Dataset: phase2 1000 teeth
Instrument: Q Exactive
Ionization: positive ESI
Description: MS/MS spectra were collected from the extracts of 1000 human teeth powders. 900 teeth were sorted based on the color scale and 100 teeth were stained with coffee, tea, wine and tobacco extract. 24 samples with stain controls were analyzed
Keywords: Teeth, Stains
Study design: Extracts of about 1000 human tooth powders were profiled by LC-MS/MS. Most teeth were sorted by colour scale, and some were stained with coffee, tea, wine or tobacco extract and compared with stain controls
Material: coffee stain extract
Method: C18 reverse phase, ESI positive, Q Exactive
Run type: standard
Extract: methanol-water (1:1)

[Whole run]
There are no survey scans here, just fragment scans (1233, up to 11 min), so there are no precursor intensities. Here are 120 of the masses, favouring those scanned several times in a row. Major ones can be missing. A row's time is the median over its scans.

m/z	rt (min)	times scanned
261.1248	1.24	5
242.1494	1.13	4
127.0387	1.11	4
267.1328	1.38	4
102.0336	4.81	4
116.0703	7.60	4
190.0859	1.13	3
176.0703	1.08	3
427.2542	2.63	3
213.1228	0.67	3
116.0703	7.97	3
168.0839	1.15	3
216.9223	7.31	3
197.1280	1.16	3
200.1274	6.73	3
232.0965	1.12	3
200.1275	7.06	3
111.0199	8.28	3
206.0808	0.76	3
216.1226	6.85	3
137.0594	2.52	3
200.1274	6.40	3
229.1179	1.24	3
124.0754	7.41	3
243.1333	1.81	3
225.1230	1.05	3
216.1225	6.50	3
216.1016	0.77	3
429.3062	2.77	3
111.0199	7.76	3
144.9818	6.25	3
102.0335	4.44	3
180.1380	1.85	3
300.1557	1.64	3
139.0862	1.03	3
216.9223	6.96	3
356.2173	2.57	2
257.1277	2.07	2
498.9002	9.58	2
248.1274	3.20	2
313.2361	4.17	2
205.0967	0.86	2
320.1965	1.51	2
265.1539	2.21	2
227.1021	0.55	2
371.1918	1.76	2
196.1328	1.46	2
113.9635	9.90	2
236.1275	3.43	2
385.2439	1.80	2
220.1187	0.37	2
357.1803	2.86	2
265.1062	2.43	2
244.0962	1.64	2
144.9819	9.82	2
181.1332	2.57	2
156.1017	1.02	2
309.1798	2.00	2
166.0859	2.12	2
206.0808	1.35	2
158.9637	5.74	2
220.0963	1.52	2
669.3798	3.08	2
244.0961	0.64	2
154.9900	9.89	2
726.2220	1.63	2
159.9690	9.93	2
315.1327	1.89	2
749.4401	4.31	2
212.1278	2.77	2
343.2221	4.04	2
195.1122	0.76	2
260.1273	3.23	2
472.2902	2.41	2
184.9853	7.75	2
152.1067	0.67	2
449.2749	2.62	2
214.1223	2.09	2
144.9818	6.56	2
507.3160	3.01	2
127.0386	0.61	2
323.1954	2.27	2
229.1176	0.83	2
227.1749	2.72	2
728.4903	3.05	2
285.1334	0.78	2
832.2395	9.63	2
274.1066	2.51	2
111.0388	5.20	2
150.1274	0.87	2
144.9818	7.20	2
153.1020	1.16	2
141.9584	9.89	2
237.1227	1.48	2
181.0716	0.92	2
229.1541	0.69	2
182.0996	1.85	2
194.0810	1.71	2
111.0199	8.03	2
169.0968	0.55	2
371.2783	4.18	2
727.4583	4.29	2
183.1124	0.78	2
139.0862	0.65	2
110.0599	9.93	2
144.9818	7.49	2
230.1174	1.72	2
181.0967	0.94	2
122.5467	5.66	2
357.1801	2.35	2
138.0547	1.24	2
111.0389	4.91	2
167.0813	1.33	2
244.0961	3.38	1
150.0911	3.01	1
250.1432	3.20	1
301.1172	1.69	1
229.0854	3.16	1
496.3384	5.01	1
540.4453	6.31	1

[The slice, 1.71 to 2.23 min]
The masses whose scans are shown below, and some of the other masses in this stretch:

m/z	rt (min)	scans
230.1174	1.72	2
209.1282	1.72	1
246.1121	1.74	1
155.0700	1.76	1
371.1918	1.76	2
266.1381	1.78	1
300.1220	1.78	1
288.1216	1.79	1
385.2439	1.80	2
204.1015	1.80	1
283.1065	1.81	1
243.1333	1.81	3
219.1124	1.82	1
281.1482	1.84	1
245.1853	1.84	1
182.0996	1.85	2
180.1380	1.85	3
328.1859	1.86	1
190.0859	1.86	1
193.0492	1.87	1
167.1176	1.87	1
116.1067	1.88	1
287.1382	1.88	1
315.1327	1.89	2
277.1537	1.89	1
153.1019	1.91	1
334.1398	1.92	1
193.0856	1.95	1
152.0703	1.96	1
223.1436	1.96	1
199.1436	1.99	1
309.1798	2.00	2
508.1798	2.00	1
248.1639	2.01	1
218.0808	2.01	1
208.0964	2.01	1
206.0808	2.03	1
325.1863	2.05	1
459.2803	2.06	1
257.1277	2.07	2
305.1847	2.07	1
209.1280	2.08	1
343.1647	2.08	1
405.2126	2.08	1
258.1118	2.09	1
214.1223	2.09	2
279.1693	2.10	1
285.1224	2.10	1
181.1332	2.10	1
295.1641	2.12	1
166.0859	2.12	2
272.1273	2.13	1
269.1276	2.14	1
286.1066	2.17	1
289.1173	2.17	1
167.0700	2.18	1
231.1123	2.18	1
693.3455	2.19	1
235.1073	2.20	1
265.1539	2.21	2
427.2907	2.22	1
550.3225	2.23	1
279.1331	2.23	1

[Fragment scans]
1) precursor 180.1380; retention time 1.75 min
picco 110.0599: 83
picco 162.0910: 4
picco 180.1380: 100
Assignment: The ion is C11H18NO+.
Annotated peaks: 110.0599: C6H8NO+ loss of C5H10; 180.1380: C11H18NO+ (precursor)

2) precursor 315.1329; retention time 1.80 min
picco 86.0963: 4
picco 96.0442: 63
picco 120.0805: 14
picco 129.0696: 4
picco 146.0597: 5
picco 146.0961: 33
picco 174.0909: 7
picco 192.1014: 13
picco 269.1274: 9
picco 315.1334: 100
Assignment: The ion is C17H19N2O4+. Class: Carboxylic acids and derivatives.
Possible structures for C17H19N2O4 [M]+ (probability): CC(C(=O)NC(Cc1ccccc1)C(=O)O)[n+]1cccc(O)c1 (in silico) 0.22; none of these 0.78
Annotated peaks: 86.0963: C5H12N+; 96.0442: C5H6NO+; 120.0805: C8H10N+; 129.0696: C10H9+; 146.0597: C9H8NO+; 146.0961: C10H12N+; 174.0909: C11H12NO+; 192.1014: C11H14NO2+; 269.1274: C16H17N2O2+ loss of CH2O2; 315.1334: C17H19N2O4+ (precursor)

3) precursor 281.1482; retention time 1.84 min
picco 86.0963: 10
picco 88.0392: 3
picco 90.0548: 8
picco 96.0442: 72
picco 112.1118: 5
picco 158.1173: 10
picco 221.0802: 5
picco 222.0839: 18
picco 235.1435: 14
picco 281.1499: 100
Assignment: Ion C14H21N2O4+, likely [M+H]+ of C14H20N2O4; structure open. Class: Carboxylic acids and derivatives.
Possible structures for C14H20N2O4 [M+H]+ (probability): 4-methyl-2-(2-pyridin-3-yloxypropanoylamino)pentanoic acid, CC(C)CC(NC(=O)C(C)Oc1cccnc1)C(=O)O 0.42; 3-methyl-2-(2-pyridin-3-yloxypropanoylamino)pentanoic acid, CCC(C)C(NC(=O)C(C)Oc1cccnc1)C(=O)O 0.31; none of these 0.27
Annotated peaks: 86.0963: C5H12N+; 88.0392: C3H6NO2+; 90.0548: C3H8NO2+; 96.0442: C5H6NO+; 112.1118: C7H14N+; 158.1173: C8H16NO2+; 221.0802: C12H13O4+ loss of C2H8N2; 235.1435: C13H19N2O2+ loss of CH2O2; 281.1499: C14H21N2O4+ (precursor)

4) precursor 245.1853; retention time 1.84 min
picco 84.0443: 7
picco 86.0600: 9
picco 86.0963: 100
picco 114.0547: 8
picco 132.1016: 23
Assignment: Likely Leucylleucine, CC(C)CC(N)C(=O)NC(CC(C)C)C(=O)O or a close isomer (C12H24N2O3, [M+H]+). Class: Carboxylic acids and derivatives.
Possible structures for C12H24N2O3 [M+H]+ (probability): Leucylleucine, CC(C)CC(N)C(=O)NC(CC(C)C)C(=O)O 0.23; H-Leu-Ile-OH, CCC(C)C(NC(=O)C(N)CC(C)C)C(=O)O 0.11; H-Ile-Leu-OH, CCC(C)C(N)C(=O)NC(CC(C)C)C(=O)O 0.06; Isoleucylisoleucine, CCC(C)C(N)C(=O)NC(C(=O)O)C(C)CC 0.03; none of these 0.57
Annotated peaks: 84.0443: C4H6NO+; 86.0600: C4H8NO+; 86.0963: C5H12N+; 114.0547: C5H8NO2+; 132.1016: C6H14NO2+

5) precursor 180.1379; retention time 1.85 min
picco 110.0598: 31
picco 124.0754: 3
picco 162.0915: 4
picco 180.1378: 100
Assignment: The ion is C11H18NO+. Class: Organonitrogen compounds.
Annotated peaks: 110.0598: C6H8NO+ loss of C5H10; 124.0754: C7H10NO+ loss of C4H8; 180.1378: C11H18NO+ (precursor)

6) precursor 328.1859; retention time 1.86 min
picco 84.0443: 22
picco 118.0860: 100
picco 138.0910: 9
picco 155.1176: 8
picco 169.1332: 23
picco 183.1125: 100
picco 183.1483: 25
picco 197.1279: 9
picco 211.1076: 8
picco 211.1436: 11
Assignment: Ion C15H26N3O5+, likely [M+H]+ of C15H25N3O5; structure open.
Possible structures (probability): CC(C)C(NC(=O)C(NC(=O)C1CCC(=O)N1)C(C)C)C(=O)O as [M+H]+ (in silico) 0.19; Glu-Val-Val, CC(C)C(NC(=O)C(NC(=O)C(N)CCC(=O)O)C(C)C)C(=O)O as [M+H-H2O]+ 0.03; none of these 0.78
Annotated peaks: 84.0443: C4H6NO+; 118.0860: C5H12NO2+; 138.0910: C8H12NO+; 155.1176: C8H15N2O+; 169.1332: C9H17N2O+; 183.1125: C9H15N2O2+; 183.1483: C10H19N2O+; 197.1279: C10H17N2O2+; 211.1076: C10H15N2O3+; 211.1436: C11H19N2O2+

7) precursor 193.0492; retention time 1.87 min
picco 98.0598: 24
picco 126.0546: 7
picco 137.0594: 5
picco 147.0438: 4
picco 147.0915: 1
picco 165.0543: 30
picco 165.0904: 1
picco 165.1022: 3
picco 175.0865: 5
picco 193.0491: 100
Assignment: The ion is C10H9O4+.
Annotated peaks: 137.0594: C8H9O2+ loss of C2O2; 147.0438: C9H7O2+ loss of CH2O2; 165.0543: C9H9O3+ loss of CO; 193.0491: C10H9O4+ (precursor)

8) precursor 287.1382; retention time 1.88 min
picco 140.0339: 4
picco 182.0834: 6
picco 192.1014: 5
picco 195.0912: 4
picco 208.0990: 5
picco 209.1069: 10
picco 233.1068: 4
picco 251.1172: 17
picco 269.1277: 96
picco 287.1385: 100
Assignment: Ion C16H19N2O3+, likely [M+H]+ of C16H18N2O3; structure open.
Possible structures for C16H18N2O3 [M+H]+ (probability): 5-(9H-pyrido[3,4-b]indol-1-yl)pentane-1,2,5-triol, OCC(O)CCC(O)c1nccc2c1[nH]c1ccccc12 (in silico) 0.07; CC(C(O)CO)C(O)c1nccc2c1[nH]c1ccccc12 (in silico) 0.05; OCC(O)C(O)CCc1nccc2c1[nH]c1ccccc12 (in silico) 0.03; none of these 0.85
Annotated peaks: 140.0339: C6H6NO3+; 192.1014: C11H14NO2+ loss of C5H5NO; 195.0912: C13H11N2+ loss of C3H8O3; 209.1069: C14H13N2+ loss of C2H6O3; 233.1068: C16H13N2+ loss of 3 H2O; 251.1172: C16H15N2O+ loss of 2 H2O; 269.1277: C16H17N2O2+ loss of H2O; 287.1385: C16H19N2O3+ (precursor)

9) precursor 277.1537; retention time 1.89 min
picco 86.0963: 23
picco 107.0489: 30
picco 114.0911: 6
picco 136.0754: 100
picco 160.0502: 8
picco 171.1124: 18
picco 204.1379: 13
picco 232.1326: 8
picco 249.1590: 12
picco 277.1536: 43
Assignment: Neutral formula C15H20N2O3 ([M+H]+); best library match Cyclo(Tyr-Leu), SMILES c1cc(O)ccc1CC1NC(=O)C(CC(C)C)NC1=O. Isomers are not excluded.
Annotated peaks: 86.0963: C5H12N+; 107.0489: C7H7O+; 114.0911: C6H12NO+; 136.0754: C8H10NO+; 171.1124: C8H15N2O2+; 204.1379: C13H18NO+ loss of C2H3NO2; 232.1326: C14H18NO2+ loss of CH3NO; 249.1590: C14H21N2O2+ loss of CO; 277.1536: C15H21N2O3+ (precursor)

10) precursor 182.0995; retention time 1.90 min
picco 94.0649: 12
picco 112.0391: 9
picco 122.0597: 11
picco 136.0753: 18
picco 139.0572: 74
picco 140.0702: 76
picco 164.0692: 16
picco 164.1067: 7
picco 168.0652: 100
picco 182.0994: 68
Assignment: Ion C10H16NS+, likely [M+H]+ of C10H15NS; structure open.

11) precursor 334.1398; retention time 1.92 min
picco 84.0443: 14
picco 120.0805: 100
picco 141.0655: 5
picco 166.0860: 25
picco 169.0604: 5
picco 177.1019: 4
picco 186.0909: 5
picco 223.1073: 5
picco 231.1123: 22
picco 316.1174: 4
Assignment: The ion is C16H20N3O5+.
Annotated peaks: 84.0443: C4H6NO+; 120.0805: C8H10N+; 141.0655: C6H9N2O2+; 166.0860: C9H12NO2+; 169.0604: C7H9N2O3+; 177.1019: C10H13N2O+; 186.0909: C12H12NO+; 223.1073: C11H15N2O3+; 231.1123: C13H15N2O2+

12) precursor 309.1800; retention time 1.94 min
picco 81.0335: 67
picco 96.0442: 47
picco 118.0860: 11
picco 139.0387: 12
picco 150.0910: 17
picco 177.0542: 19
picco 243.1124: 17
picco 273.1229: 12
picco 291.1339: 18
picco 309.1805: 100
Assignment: Ion C16H25N2O4+, likely [M+H]+ of C16H24N2O4; structure open.
Annotated peaks: 81.0335: C5H5O+; 96.0442: C5H6NO+; 118.0860: C5H12NO2+; 139.0387: C7H7O3+; 150.0910: C9H12NO+; 177.0542: C10H9O3+; 243.1124: C14H15N2O2+; 309.1805: C16H25N2O4+ (precursor)

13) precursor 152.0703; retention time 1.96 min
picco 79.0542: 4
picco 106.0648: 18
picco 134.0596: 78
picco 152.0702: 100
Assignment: Ion C8H10NO2+, likely [M+H]+ of C8H9NO2; structure open.
Annotated peaks: 79.0542: C6H7+ loss of C2H3NO2; 106.0648: C7H8N+ loss of CH2O2; 134.0596: C8H8NO+ loss of H2O; 152.0702: C8H10NO2+ (precursor)

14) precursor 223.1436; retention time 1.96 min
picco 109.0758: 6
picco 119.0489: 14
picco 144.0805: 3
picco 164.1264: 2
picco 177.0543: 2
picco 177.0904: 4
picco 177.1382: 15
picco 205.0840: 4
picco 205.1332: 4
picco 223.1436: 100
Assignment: The ion is C12H19N2O2+.
Annotated peaks: 109.0758: C6H9N2+; 119.0489: C8H7O+; 144.0805: C10H10N+; 177.0904: C11H13O2+ loss of CH6N2; 177.1382: C11H17N2+ loss of CH2O2; 205.1332: C12H17N2O+ loss of H2O; 223.1436: C12H19N2O2+ (precursor)

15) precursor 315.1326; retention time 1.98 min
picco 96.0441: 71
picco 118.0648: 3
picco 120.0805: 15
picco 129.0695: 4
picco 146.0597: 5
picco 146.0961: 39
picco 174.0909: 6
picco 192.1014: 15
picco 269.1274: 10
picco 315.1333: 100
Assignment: The ion is C17H19N2O4+. Class: Carboxylic acids and derivatives.
Possible structures for C17H19N2O4 [M]+ (probability): CC(C(=O)NC(Cc1ccccc1)C(=O)O)[n+]1cccc(O)c1 (in silico) 0.22; none of these 0.78
Annotated peaks: 96.0441: C5H6NO+; 118.0648: C8H8N+; 120.0805: C8H10N+; 129.0695: C10H9+; 146.0597: C9H8NO+; 146.0961: C10H12N+; 174.0909: C11H12NO+; 192.1014: C11H14NO2+; 269.1274: C16H17N2O2+ loss of CH2O2; 315.1333: C17H19N2O4+ (precursor)

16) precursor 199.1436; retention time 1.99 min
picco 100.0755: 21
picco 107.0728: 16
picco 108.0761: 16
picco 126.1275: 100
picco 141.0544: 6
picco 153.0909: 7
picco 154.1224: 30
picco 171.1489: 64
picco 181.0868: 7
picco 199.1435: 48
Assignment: The ion is C10H19N2O2+.
Possible structures for C10H18N2O2 [M+H]+ (probability): 3,6-Diisopropylpiperazine-2,5-dione, CC(C)C1NC(=O)C(C(C)C)NC1=O 0.39; 3-ethyl-3-methyl-6-propan-2-ylpiperazine-2,5-dione, CCC1(C)NC(=O)C(C(C)C)NC1=O 0.04; 3-propan-2-yl-6-propylpiperazine-2,5-dione, CCCC1NC(=O)C(C(C)C)NC1=O 0.03; none of these 0.54
Annotated peaks: 100.0755: C5H10NO+ loss of C5H9NO; 107.0728: C7H9N+•; 126.1275: C8H16N+ loss of C2H3NO2; 153.0909: C9H13O2+ loss of CH6N2; 154.1224: C9H16NO+ loss of CH3NO; 171.1489: C9H19N2O+ loss of CO; 199.1435: C10H19N2O2+ (precursor)

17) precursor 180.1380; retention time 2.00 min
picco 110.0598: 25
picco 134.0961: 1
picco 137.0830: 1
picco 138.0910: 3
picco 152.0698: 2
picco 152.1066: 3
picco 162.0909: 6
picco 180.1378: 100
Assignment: The ion is C11H18NO+.
Annotated peaks: 110.0598: C6H8NO+ loss of C5H10; 134.0961: C9H12N+ loss of C2H6O; 138.0910: C8H12NO+ loss of C3H6; 152.1066: C9H14NO+ loss of C2H4; 180.1378: C11H18NO+ (precursor)

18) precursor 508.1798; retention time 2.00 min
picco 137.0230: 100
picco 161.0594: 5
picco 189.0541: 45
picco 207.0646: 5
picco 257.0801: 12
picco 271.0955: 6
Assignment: Formula only (level 4): C24H26O11, [M+NH4]+.
Annotated peaks: 137.0230: C7H5O3+; 161.0594: C10H9O2+; 189.0541: C11H9O3+; 207.0646: C11H11O4+; 257.0801: C15H13O4+; 271.0955: C16H15O4+

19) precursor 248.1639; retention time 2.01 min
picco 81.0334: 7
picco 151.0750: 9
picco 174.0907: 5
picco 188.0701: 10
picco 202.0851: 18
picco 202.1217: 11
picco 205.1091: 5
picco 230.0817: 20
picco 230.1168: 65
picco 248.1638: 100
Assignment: Best ion formula, uncertain: C15H22NO2+.

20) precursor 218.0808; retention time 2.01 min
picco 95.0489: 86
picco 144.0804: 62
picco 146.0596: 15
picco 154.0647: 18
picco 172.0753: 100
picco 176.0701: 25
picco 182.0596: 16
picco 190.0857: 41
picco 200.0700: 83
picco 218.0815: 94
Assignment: The ion is C12H12NO3+.
Annotated peaks: 95.0489: C6H7O+; 144.0804: C10H10N+ loss of C2H2O3; 146.0596: C9H8NO+ loss of C3H4O2; 154.0647: C11H8N+ loss of CH2O2 + H2O; 172.0753: C11H10NO+ loss of CH2O2; 176.0701: C10H10NO2+ loss of C2H2O; 182.0596: C12H8NO+ loss of 2 H2O; 190.0857: C11H12NO2+ loss of CO; 200.0700: C12H10NO2+ loss of H2O; 218.0815: C12H12NO3+ (precursor)

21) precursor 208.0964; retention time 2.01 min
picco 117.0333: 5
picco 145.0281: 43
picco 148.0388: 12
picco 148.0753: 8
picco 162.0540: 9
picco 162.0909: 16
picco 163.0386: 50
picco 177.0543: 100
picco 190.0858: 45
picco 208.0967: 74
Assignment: Ion C11H14NO3+, likely [M+H]+ of C11H13NO3; structure open. Class: Cinnamic acids and derivatives.
Possible structures for C11H13NO3 [M+H]+ (probability): 3-(4-hydroxy-3-methoxyphenyl)-N-methylprop-2-enamide, CNC(=O)C=Cc1ccc(O)c(OC)c1 0.12; none of these 0.88
Annotated peaks: 117.0333: C8H5O+ loss of C3H9NO2; 145.0281: C9H5O2+; 148.0388: C8H6NO2+ loss of C3H8O; 148.0753: C9H10NO+ loss of C2H4O2; 162.0540: C9H8NO2+ loss of C2H6O; 162.0909: C10H12NO+ loss of CH2O2; 163.0386: C9H7O3+ loss of C2H7N; 177.0543: C10H9O3+ loss of CH5N; 190.0858: C11H12NO2+ loss of H2O; 208.0967: C11H14NO3+ (precursor)

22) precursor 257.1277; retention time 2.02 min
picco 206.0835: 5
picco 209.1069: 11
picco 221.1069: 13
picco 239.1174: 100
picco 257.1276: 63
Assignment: The ion is C15H17N2O2+. Class: Harmala alkaloids.
Annotated peaks: 209.1069: C14H13N2+ loss of CH4O2; 221.1069: C15H13N2+ loss of 2 H2O; 239.1174: C15H15N2O+ loss of H2O; 257.1276: C15H17N2O2+ (precursor)

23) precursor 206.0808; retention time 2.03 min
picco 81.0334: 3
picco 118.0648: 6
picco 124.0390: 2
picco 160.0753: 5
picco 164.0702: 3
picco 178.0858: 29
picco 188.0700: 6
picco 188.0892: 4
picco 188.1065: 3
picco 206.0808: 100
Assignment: The ion is C11H12NO3+.
Annotated peaks: 81.0334: C5H5O+; 118.0648: C8H8N+ loss of C3H4O3; 124.0390: C6H6NO2+ loss of C5H6O; 160.0753: C10H10NO+ loss of CH2O2; 164.0702: C9H10NO2+ loss of C2H2O; 178.0858: C10H12NO2+ loss of CO; 188.0700: C11H10NO2+ loss of H2O; 206.0808: C11H12NO3+ (precursor)

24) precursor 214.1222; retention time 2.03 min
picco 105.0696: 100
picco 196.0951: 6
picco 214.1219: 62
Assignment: The ion is C14H16NO+.
Annotated peaks: 105.0696: C8H9+; 214.1219: C14H16NO+ (precursor)

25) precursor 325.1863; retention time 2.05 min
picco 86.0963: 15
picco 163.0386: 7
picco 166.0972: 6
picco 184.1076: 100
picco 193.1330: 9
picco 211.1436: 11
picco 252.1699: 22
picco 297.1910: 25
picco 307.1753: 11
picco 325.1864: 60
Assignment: Ion C15H25N4O4+, likely [M+H]+ of C15H24N4O4; structure open.
Annotated peaks: 86.0963: C5H12N+; 163.0386: C9H7O3+; 166.0972: C8H12N3O+; 184.1076: C8H14N3O2+; 193.1330: C11H17N2O+; 211.1436: C11H19N2O2+; 252.1699: C13H22N3O2+ loss of C2H3NO2; 297.1910: C14H25N4O3+ loss of CO; 307.1753: C15H23N4O3+ loss of H2O; 325.1864: C15H25N4O4+ (precursor)

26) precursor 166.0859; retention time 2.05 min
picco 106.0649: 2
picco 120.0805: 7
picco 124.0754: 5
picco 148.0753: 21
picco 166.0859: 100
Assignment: The ion is C9H12NO2+.
Annotated peaks: 106.0649: C7H8N+ loss of C2H4O2; 120.0805: C8H10N+ loss of CH2O2; 124.0754: C7H10NO+ loss of C2H2O; 148.0753: C9H10NO+ loss of H2O; 166.0859: C9H12NO2+ (precursor)

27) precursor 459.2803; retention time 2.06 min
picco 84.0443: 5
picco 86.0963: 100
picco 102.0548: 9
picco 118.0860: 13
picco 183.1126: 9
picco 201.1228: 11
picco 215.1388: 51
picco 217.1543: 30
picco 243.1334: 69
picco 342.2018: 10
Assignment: Ion C21H39N4O7+, likely [M+H]+ of C21H38N4O7; structure open.
Annotated peaks: 84.0443: C4H6NO+; 86.0963: C5H12N+; 102.0548: C4H8NO2+; 118.0860: C5H12NO2+; 183.1126: C9H15N2O2+; 201.1228: C9H17N2O3+; 215.1388: C10H19N2O3+; 217.1543: C10H21N2O3+; 243.1334: C11H19N2O4+; 342.2018: C16H28N3O5+

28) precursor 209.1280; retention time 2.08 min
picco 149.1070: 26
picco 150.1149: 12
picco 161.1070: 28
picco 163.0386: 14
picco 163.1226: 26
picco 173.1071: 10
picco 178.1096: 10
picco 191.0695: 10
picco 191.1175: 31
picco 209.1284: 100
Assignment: The ion is C11H17N2O2+.
Annotated peaks: 149.1070: C9H13N2+ loss of C2H4O2; 150.1149: C9H14N2+•; 161.1070: C10H13N2+ loss of CH4O2; 163.1226: C10H15N2+ loss of CH2O2; 173.1071: C11H13N2+ loss of 2 H2O; 178.1096: C10H14N2O+•; 191.1175: C11H15N2O+ loss of H2O; 209.1284: C11H17N2O2+ (precursor)

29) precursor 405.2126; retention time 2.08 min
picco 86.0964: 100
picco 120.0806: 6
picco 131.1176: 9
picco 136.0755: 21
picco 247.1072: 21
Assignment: Ion C20H29N4O5+, likely [M+H]+ of C20H28N4O5; structure open.
Annotated peaks: 86.0964: C5H12N+; 120.0806: C8H10N+; 131.1176: C6H15N2O+; 136.0755: C8H10NO+; 247.1072: C13H15N2O3+

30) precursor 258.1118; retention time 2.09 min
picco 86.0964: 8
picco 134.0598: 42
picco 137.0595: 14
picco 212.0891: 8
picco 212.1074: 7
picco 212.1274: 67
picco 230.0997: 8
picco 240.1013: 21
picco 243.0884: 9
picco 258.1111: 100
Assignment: Best ion formula, uncertain: C15H16NO3+.
Possible structures for C15H15NO3 [M+H]+ (probability): 1-(2-hydroxy-4-methoxyphenyl)-3-pyridin-2-ylpropan-1-one, COc1ccc(C(=O)CCc2ccccn2)c(O)c1 0.10; none of these 0.90
Annotated peaks: 134.0598: C8H8NO+; 137.0595: C8H9O2+; 212.1074: C14H14NO+ loss of CH2O2; 240.1013: C15H14NO2+ loss of H2O; 243.0884: C14H13NO3+•; 258.1111: C15H16NO3+ (precursor)

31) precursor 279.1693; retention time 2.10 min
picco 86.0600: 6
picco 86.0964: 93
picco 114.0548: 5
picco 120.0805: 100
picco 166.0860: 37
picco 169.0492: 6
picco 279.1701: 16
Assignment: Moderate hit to H-Leu-Phe-OH, CC(C)CC(N)C(=O)NC(Cc1ccccc1)C(=O)O; C15H22N2O3 as [M+H]+. The formula is firmer than the structure.
Annotated peaks: 86.0964: C5H12N+; 120.0805: C8H10N+; 166.0860: C9H12NO2+; 279.1701: C15H23N2O3+ (precursor)

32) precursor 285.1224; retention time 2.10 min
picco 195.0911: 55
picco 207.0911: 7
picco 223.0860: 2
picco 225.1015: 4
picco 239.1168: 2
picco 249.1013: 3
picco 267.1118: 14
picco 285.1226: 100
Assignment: Ion C16H17N2O3+, likely [M+H]+ of C16H16N2O3; structure open.
Possible structures for C16H16N2O3 [M+H]+ (probability): 5-(9H-pyrido[3,4-b]indol-1-yl)pent-4-ene-1,2,3-triol, OCC(O)C(O)C=Cc1nccc2c1[nH]c1ccccc12 0.34; 4-benzo[g]quinoxalin-3-ylbutane-1,2,3-triol, OCC(O)C(O)Cc1cnc2cc3ccccc3cc2n1 0.20; none of these 0.46
Annotated peaks: 195.0911: C13H11N2+ loss of C3H6O3; 207.0911: C14H11N2+ loss of C2H6O3; 223.0860: C14H11N2O+ loss of C2H6O2; 225.1015: C14H13N2O+ loss of C2H4O2; 239.1168: C15H15N2O+ loss of CH2O2; 249.1013: C16H13N2O+ loss of 2 H2O; 267.1118: C16H15N2O2+ loss of H2O; 285.1226: C16H17N2O3+ (precursor)

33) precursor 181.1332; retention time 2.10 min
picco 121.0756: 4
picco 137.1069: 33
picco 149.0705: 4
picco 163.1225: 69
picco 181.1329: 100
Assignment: Ion C10H17N2O+, likely [M+H]+ of C10H16N2O; structure open.
Annotated peaks: 121.0756: C7H9N2+ loss of C3H8O; 137.1069: C8H13N2+ loss of C2H4O; 163.1225: C10H15N2+ loss of H2O; 181.1329: C10H17N2O+ (precursor)

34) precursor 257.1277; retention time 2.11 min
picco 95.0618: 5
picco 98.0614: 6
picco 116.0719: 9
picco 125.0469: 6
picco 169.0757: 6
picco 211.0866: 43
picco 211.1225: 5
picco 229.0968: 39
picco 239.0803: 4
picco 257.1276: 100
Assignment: The ion is C15H17N2O2+.
Annotated peaks: 125.0469: C6H7NO2+•; 169.0757: C11H9N2+ loss of C4H8O2; 211.0866: C13H11N2O+ loss of C2H6O; 211.1225: C14H15N2+ loss of CH2O2; 229.0968: C13H13N2O2+ loss of C2H4; 257.1276: C15H17N2O2+ (precursor)

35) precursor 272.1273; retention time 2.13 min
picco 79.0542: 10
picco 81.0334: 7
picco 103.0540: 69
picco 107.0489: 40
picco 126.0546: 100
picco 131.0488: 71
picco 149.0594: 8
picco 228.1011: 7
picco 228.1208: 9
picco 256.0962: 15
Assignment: Ion C16H18NO3+, likely [M+H]+ of C16H17NO3; structure open.
Annotated peaks: 79.0542: C6H7+; 81.0334: C5H5O+; 103.0540: C8H7+; 107.0489: C7H7O+; 126.0546: C6H8NO2+; 131.0488: C9H7O+; 149.0594: C9H9O2+; 228.1011: C14H14NO2+ loss of C2H4O; 256.0962: C15H14NO3+ loss of CH4

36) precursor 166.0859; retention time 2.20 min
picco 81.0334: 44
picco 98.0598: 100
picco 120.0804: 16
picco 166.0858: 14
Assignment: The ion is C9H12NO2+.
Annotated peaks: 81.0334: C5H5O+ loss of C4H7NO; 98.0598: C5H8NO+ loss of C4H4O; 120.0804: C8H10N+ loss of CH2O2; 166.0858: C9H12NO2+ (precursor)

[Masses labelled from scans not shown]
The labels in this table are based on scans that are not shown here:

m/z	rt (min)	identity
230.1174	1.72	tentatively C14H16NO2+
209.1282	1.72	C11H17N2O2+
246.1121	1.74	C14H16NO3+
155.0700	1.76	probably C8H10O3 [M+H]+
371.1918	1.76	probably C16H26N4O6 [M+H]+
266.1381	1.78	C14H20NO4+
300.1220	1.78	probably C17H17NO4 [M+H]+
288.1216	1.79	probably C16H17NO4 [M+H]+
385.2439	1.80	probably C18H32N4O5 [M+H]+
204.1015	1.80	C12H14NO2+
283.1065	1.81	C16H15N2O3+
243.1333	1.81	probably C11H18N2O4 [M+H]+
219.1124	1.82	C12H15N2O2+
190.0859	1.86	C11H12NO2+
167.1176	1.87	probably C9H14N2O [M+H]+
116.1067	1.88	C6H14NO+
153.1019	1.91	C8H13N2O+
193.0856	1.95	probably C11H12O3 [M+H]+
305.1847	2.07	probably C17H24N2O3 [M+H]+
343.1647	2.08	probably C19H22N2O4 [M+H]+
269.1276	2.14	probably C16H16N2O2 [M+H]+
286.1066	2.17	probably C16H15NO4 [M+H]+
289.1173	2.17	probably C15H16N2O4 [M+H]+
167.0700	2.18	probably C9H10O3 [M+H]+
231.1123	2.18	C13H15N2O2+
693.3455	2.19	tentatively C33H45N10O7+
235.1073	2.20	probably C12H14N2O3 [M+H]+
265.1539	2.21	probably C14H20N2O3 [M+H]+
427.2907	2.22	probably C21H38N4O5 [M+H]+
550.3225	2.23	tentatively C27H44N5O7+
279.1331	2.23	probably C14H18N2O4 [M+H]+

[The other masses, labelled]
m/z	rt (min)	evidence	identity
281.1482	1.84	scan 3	probably C14H20N2O4 [M+H]+
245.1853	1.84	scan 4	likely Leucylleucine or an isomer, C12H24N2O3 [M+H]+
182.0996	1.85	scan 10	probably C10H15NS [M+H]+
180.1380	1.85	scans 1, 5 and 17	C11H18NO+
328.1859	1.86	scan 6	probably C15H25N3O5 [M+H]+
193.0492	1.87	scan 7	C10H9O4+
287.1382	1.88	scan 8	probably C16H18N2O3 [M+H]+
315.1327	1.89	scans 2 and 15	C17H19N2O4+
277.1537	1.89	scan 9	putatively Cyclo(Tyr-Leu) or an isomer, C15H20N2O3 [M+H]+
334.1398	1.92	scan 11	C16H20N3O5+
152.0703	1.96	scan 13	probably C8H9NO2 [M+H]+
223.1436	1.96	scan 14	C12H19N2O2+
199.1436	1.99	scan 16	C10H19N2O2+
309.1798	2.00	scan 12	probably C16H24N2O4 [M+H]+
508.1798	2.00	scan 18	probably C24H26O11 [M+NH4]+
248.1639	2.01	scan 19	tentatively C15H22NO2+
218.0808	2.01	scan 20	C12H12NO3+
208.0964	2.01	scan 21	probably C11H13NO3 [M+H]+
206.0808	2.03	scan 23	C11H12NO3+
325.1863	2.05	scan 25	probably C15H24N4O4 [M+H]+
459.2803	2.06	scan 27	probably C21H38N4O7 [M+H]+
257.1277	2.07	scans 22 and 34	C15H17N2O2+
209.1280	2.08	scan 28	C11H17N2O2+
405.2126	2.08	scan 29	probably C20H28N4O5 [M+H]+
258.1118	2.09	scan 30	tentatively C15H16NO3+
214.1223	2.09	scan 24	C14H16NO+
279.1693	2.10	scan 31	tentatively H-Leu-Phe-OH or an isomer, C15H22N2O3 [M+H]+
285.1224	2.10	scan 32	probably C16H16N2O3 [M+H]+
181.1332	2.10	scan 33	probably C10H16N2O [M+H]+
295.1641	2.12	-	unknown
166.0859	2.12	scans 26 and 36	C9H12NO2+
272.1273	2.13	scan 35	probably C16H17NO3 [M+H]+